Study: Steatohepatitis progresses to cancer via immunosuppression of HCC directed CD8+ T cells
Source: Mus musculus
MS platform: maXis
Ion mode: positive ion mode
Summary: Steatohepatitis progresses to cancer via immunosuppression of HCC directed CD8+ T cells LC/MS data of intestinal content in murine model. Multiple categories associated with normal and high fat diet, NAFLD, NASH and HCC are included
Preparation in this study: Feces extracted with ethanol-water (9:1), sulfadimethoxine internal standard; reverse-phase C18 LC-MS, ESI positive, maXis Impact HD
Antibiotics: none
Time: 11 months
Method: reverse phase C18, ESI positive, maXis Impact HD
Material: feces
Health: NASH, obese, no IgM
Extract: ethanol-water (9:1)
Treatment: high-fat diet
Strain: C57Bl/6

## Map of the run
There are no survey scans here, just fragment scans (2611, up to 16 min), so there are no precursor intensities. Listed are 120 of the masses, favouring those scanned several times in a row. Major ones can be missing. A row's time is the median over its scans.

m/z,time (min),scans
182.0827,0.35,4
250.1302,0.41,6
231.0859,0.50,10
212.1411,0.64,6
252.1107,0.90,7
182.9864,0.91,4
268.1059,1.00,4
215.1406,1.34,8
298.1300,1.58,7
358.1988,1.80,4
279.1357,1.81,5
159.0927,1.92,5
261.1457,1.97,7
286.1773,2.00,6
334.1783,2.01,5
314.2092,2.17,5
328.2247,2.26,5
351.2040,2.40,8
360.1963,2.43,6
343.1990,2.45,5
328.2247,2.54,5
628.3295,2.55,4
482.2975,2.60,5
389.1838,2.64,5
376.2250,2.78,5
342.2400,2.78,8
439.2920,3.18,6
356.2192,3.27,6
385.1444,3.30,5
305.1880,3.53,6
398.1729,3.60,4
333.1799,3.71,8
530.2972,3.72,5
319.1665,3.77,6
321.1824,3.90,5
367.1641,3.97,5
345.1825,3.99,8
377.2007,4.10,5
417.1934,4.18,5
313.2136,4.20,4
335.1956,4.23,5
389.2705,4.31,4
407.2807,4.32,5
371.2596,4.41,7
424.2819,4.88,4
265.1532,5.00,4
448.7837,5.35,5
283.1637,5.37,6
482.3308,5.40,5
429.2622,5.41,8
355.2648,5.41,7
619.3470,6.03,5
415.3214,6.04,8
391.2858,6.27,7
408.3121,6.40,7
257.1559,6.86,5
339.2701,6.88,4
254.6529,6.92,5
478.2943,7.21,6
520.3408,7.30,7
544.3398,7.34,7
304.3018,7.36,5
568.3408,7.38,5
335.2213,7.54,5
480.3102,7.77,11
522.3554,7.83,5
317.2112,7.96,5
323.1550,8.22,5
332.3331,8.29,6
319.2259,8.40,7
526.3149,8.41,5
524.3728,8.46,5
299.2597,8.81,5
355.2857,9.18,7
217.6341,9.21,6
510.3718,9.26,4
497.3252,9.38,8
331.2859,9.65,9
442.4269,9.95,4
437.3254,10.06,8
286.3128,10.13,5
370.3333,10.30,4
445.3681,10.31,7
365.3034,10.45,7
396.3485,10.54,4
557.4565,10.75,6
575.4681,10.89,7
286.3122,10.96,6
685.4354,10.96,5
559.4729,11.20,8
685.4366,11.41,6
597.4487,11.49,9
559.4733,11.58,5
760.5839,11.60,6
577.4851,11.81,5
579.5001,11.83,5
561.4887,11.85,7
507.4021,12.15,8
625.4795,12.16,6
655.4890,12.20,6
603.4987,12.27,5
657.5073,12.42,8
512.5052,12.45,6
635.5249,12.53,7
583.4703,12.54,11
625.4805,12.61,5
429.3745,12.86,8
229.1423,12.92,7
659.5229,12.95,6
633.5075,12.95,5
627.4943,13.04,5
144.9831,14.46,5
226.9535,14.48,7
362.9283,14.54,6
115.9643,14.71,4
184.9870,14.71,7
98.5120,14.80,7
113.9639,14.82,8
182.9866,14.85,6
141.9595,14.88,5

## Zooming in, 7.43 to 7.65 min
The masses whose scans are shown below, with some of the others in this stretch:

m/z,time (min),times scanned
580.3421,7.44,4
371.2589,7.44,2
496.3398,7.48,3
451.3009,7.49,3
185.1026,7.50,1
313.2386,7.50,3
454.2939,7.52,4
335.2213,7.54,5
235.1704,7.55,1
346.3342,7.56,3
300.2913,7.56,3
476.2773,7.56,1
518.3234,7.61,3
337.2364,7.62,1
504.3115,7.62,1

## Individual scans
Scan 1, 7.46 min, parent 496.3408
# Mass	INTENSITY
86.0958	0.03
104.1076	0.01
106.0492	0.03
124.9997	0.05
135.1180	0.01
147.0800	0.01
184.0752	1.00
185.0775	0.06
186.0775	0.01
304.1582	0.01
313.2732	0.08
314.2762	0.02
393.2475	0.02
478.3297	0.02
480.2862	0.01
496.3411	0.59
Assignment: Ion formula C24H51NO7P+; adduct and structure open. Likely class: Glycerophospholipids.
Annotated peaks:
- m/z 124.9997 C2H6O4P+
- m/z 313.2732 C19H37O3+
- m/z 496.3411 C24H51NO7P+ precursor

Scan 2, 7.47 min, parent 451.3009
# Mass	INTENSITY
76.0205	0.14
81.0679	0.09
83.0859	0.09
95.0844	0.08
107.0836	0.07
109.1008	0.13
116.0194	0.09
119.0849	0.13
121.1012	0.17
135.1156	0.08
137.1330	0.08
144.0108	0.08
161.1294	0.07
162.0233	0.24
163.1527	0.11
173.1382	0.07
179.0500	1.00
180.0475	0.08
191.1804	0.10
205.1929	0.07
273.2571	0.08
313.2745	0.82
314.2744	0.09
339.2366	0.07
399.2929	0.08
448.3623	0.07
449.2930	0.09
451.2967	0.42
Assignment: Tentative composition C25H43N2O3S+. This scan alone may not settle the call.
Annotated peaks:
- m/z 76.0205 C2H6NS+
- m/z 83.0859 C6H11+
- m/z 95.0844 C7H11+
- m/z 107.0836 C3H11N2O2+
- m/z 109.1008 C8H13+
- m/z 119.0849 C9H11+
- m/z 121.1012 C9H13+
- m/z 135.1156 C10H15+
- m/z 137.1330 C10H17+
- m/z 144.0108 C5H6NO2S+
- m/z 161.1294 C7H17N2O2+
- m/z 162.0233 C5H8NO3S+
- m/z 173.1382 C10H21S+
- m/z 180.0475 C9H10NOS+
- m/z 191.1804 C14H23+
- m/z 205.1929 C10H25N2O2+
- m/z 313.2745 C19H37O3+

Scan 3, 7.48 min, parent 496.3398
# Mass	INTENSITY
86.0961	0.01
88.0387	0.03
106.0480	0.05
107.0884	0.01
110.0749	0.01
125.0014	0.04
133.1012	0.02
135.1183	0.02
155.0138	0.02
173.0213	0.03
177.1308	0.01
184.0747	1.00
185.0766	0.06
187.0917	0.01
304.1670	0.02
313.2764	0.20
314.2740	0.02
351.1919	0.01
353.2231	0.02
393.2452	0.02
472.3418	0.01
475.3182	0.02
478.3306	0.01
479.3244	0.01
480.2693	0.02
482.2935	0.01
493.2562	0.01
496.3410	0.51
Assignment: Ion formula C24H51NO7P+; adduct and structure open. Likely class: Glycerophospholipids.
Annotated peaks:
- m/z 313.2764 C19H37O3+
- m/z 496.3410 C24H51NO7P+ precursor

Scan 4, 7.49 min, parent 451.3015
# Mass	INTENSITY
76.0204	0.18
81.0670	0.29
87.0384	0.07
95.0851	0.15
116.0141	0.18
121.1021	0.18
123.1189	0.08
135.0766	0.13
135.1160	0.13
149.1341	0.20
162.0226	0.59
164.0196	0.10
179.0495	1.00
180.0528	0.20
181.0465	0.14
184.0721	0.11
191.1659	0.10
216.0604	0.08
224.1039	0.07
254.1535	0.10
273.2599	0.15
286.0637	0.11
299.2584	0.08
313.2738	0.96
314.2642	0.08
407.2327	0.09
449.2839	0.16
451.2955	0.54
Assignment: Tentative composition C25H43N2O3S+. This scan alone may not settle the call.
Annotated peaks:
- m/z 76.0204 C2H6NS+
- m/z 95.0851 C7H11+
- m/z 121.1021 C9H13+
- m/z 123.1189 C9H15+
- m/z 135.0766 C4H11N2O3+
- m/z 135.1160 C10H15+
- m/z 149.1341 C11H17+
- m/z 162.0226 C5H8NO3S+
- m/z 191.1659 C10H23O3+
- m/z 299.2584 C18H35O3+
- m/z 313.2738 C19H37O3+
- m/z 451.2955 C25H43N2O3S+ precursor

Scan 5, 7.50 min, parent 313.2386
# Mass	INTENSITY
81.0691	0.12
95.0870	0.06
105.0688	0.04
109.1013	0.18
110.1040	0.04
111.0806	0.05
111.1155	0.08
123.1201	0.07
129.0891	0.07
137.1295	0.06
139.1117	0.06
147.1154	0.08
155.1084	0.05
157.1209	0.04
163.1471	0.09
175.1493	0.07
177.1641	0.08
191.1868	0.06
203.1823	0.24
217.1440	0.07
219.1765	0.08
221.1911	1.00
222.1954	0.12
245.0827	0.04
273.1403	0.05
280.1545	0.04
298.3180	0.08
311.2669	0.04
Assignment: Ion C18H33O4+, likely [M+H]+ of C18H32O4; structure open.
Annotated peaks:
- m/z 81.0691 C6H9+
- m/z 95.0870 C7H11+
- m/z 105.0688 C8H9+
- m/z 109.1013 C8H13+
- m/z 111.0806 C7H11O+
- m/z 111.1155 C8H15+
- m/z 139.1117 C9H15O+
- m/z 155.1084 C9H15O2+
- m/z 163.1471 C12H19+
- m/z 177.1641 C13H21+
- m/z 203.1823 C15H23+
- m/z 217.1440 C11H21O4+ (loss of C7H12)
- m/z 219.1765 C15H23O+
- m/z 221.1911 C15H25O+ (loss of C3H8O3)

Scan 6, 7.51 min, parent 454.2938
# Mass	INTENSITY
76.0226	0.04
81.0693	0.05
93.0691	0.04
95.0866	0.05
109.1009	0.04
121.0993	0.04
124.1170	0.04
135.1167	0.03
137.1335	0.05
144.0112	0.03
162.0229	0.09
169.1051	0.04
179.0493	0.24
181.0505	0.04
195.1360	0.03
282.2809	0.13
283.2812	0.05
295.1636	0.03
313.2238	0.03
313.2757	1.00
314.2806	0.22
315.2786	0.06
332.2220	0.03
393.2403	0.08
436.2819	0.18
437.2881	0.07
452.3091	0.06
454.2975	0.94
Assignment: Lipid: LPE 16:0 (C21H44NO7P, [M+H]+). The spectrum gives chain length, not branching or attachment site.
Annotated peaks:
- m/z 81.0693 C6H9+
- m/z 95.0866 C7H11+
- m/z 137.1335 C10H17+
- m/z 282.2809 C18H36NO+
- m/z 313.2757 C19H37O3+
- m/z 393.2403 C19H38O6P+ (loss of C2H7NO)
- m/z 436.2819 C21H43NO6P+ (loss of H2O)
- m/z 454.2975 C21H45NO7P+ precursor

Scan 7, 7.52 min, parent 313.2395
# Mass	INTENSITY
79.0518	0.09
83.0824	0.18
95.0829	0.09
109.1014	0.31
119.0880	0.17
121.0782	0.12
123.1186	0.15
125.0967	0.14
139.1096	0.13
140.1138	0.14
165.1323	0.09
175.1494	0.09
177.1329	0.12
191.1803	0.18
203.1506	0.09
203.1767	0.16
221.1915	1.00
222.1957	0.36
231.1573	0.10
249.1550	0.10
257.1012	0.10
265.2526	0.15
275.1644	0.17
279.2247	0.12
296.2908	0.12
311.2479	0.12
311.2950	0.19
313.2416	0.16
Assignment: Tentative composition C18H33O4+.

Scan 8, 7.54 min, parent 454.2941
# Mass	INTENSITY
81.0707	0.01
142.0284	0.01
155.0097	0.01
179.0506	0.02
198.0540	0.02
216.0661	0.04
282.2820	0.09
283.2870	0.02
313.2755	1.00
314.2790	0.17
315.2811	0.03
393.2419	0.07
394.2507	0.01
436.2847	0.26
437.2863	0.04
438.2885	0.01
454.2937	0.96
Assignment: Lipid: LPE 16:0 (C21H44NO7P, [M+H]+). The spectrum gives chain length, not branching or attachment site.
Annotated peaks:
- m/z 282.2820 C18H36NO+
- m/z 313.2755 C19H37O3+
- m/z 393.2419 C19H38O6P+ (loss of C2H7NO)
- m/z 436.2847 C21H43NO6P+ (loss of H2O)

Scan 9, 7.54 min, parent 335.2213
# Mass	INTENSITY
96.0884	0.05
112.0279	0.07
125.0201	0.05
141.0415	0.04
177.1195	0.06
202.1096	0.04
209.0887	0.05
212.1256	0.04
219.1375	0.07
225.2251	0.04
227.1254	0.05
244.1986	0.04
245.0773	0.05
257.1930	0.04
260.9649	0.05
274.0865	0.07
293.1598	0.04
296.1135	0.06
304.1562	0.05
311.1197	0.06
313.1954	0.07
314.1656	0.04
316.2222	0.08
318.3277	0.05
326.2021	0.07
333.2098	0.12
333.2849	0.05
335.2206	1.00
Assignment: Comes out with scan 5, and together they fit one molecule, C18H32O4, as [M+H]+ there and [M+Na]+ here. That would make the ion C18H32NaO4+.

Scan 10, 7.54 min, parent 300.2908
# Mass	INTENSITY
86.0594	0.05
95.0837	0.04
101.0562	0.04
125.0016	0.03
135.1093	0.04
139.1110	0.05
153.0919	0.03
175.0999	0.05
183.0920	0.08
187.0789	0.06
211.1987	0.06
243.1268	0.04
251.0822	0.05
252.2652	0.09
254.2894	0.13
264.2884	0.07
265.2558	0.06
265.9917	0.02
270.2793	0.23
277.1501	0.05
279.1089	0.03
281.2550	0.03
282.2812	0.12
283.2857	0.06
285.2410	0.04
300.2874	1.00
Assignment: Ion C18H38NO2+, likely [M+H]+ of C18H37NO2; structure open.

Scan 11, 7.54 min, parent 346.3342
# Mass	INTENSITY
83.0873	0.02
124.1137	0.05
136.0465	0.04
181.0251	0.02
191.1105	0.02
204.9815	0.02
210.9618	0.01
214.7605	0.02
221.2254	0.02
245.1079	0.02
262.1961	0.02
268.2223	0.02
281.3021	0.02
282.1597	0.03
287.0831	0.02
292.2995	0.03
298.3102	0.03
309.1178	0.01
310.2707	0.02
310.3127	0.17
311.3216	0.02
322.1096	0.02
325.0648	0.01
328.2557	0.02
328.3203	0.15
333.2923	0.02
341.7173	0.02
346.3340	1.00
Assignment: Tentative composition C20H44NO3+.
Annotated peaks:
- m/z 83.0873 C6H11+
- m/z 124.1137 C8H14N+
- m/z 292.2995 C20H38N+ (loss of 3 H2O)
- m/z 298.3102 C19H40NO+ (loss of CH4O2)
- m/z 310.3127 C20H40NO+ (loss of 2 H2O)
- m/z 328.3203 C20H42NO2+ (loss of H2O)
- m/z 346.3340 C20H44NO3+ precursor

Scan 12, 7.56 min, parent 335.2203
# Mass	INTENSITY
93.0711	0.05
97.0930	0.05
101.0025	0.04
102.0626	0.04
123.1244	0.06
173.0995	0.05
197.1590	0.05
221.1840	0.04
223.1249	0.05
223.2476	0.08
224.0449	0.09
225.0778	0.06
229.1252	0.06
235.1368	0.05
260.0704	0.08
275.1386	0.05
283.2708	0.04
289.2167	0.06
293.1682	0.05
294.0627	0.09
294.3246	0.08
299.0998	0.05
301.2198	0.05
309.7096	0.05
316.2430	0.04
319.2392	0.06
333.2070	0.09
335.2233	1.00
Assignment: Elutes with scan 5, and together they fit one molecule, C18H32O4, as [M+H]+ there and [M+Na]+ here. That would make the ion C18H32NaO4+.

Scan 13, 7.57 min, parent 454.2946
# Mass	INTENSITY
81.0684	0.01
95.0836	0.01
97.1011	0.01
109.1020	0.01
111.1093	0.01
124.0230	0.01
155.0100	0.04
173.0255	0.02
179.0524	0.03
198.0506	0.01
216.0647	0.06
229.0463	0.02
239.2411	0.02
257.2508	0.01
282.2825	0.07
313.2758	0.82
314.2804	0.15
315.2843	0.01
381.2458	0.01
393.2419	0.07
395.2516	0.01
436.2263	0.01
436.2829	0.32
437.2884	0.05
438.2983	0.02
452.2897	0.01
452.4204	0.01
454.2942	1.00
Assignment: LPE 16:0, C21H44NO7P, [M+H]+; lysophosphatidylethanolamine by its class-specific fragments.
Annotated peaks:
- m/z 155.0100 C3H8O5P+
- m/z 282.2825 C18H36NO+
- m/z 313.2758 C19H37O3+
- m/z 393.2419 C19H38O6P+ (loss of C2H7NO)
- m/z 436.2829 C21H43NO6P+ (loss of H2O)
- m/z 454.2942 C21H45NO7P+ precursor

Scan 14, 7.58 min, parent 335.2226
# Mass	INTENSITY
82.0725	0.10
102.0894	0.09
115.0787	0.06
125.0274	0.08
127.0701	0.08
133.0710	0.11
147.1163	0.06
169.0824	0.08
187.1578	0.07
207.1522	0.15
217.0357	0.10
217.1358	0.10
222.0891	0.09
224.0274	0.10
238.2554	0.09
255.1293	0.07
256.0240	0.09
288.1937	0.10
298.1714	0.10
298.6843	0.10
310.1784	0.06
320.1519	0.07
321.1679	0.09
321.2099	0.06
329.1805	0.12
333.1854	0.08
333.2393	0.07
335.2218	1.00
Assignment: Appears at about the same time as scan 5, and together they fit one molecule, C18H32O4, as [M+H]+ there and [M+Na]+ here. So this ion is probably C18H32NaO4+.

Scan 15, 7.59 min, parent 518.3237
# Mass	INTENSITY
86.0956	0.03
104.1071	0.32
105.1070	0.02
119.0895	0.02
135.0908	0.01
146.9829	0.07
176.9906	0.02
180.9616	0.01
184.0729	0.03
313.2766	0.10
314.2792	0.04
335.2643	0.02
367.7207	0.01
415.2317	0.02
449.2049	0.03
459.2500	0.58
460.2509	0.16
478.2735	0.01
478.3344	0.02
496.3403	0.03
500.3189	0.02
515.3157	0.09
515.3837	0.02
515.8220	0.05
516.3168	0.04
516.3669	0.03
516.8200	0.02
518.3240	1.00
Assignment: Lipid LPC 16:0 (C24H50NO7P, [M+Na]+); chains and positions are not fixed.
Annotated peaks:
- m/z 86.0956 C5H12N+
- m/z 104.1071 C5H14NO+
- m/z 146.9829 C2H5NaO4P+
- m/z 313.2766 C19H37O3+
- m/z 459.2500 C21H41NaO7P+ (loss of C3H9N)
- m/z 518.3240 C24H50NNaO7P+ precursor

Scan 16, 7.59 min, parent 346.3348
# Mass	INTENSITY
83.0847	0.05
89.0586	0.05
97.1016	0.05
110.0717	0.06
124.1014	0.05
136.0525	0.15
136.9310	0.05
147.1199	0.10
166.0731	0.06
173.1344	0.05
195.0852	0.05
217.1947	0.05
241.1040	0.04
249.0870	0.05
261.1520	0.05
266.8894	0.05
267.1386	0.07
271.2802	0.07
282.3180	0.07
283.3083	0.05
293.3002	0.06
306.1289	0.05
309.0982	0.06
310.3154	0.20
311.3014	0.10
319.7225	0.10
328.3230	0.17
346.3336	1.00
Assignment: Tentative composition C20H44NO3+. This scan alone may not settle the call.

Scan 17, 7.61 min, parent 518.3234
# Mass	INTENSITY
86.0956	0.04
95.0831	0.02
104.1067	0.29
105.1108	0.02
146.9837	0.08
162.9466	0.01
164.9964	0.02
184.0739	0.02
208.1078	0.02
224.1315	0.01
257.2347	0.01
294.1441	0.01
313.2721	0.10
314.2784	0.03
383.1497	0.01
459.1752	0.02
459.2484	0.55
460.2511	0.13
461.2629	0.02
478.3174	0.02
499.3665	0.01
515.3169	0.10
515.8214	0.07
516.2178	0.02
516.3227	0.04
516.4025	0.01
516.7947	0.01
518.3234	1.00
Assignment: C24H50NO7P, [M+Na]+: LPC 16:0 or an isomer (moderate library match). Compound class: lysophosphatidylcholine.
Annotated peaks:
- m/z 86.0956 C5H12N+
- m/z 104.1067 C5H14NO+
- m/z 313.2721 C19H37O3+
- m/z 459.2484 C21H41NaO7P+ (loss of C3H9N)
- m/z 518.3234 C24H50NNaO7P+ precursor

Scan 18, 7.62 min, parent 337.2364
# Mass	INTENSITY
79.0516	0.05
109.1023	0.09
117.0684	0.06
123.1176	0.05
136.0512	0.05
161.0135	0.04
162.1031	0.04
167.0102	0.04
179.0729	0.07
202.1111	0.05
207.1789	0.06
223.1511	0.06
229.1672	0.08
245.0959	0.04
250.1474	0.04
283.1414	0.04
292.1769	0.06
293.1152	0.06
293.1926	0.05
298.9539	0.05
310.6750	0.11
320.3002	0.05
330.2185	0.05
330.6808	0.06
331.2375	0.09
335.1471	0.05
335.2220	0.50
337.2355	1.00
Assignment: Candidate ion formulas, none certain: C20H33O4+ 0.16. Neutral losses: C2H7N to 292.1769. Low-mass fragments fit 123.1176 C9H15+, 109.1023 C8H13+.

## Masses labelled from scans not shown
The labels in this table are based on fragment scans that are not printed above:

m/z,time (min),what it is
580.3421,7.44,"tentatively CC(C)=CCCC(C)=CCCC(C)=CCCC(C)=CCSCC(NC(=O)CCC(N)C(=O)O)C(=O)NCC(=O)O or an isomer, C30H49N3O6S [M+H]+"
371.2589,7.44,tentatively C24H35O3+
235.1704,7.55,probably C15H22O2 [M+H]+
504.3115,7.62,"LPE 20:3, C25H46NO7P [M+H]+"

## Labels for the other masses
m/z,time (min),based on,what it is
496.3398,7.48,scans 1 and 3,C24H51NO7P+
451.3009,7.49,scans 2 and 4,tentatively C25H43N2O3S+
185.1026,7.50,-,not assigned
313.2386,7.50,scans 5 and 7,probably C18H32O4 [M+H]+
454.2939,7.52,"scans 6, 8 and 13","LPE 16:0, C21H44NO7P [M+H]+"
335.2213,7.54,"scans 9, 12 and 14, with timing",probably [M+Na]+ of the molecule that gives 313.2386 (C18H32O4)
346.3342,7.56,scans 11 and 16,tentatively C20H44NO3+
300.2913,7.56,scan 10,probably C18H37NO2 [M+H]+
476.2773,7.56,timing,probably [M+Na]+ of the molecule that gives 454.2939 (LPE 16:0)
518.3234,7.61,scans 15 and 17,"LPC 16:0, C24H50NO7P [M+Na]+"
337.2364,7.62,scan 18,not assigned

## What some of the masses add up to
- At 7.50 min, 2 masses probably come from one molecule, C18H32O4: 313.2386 [M+H]+ and 335.2213 [M+Na]+.
- At 7.52 min, 2 masses probably come from one molecule, LPE 16:0 (C21H44NO7P): 454.2939 [M+H]+ and 476.2773 [M+Na]+.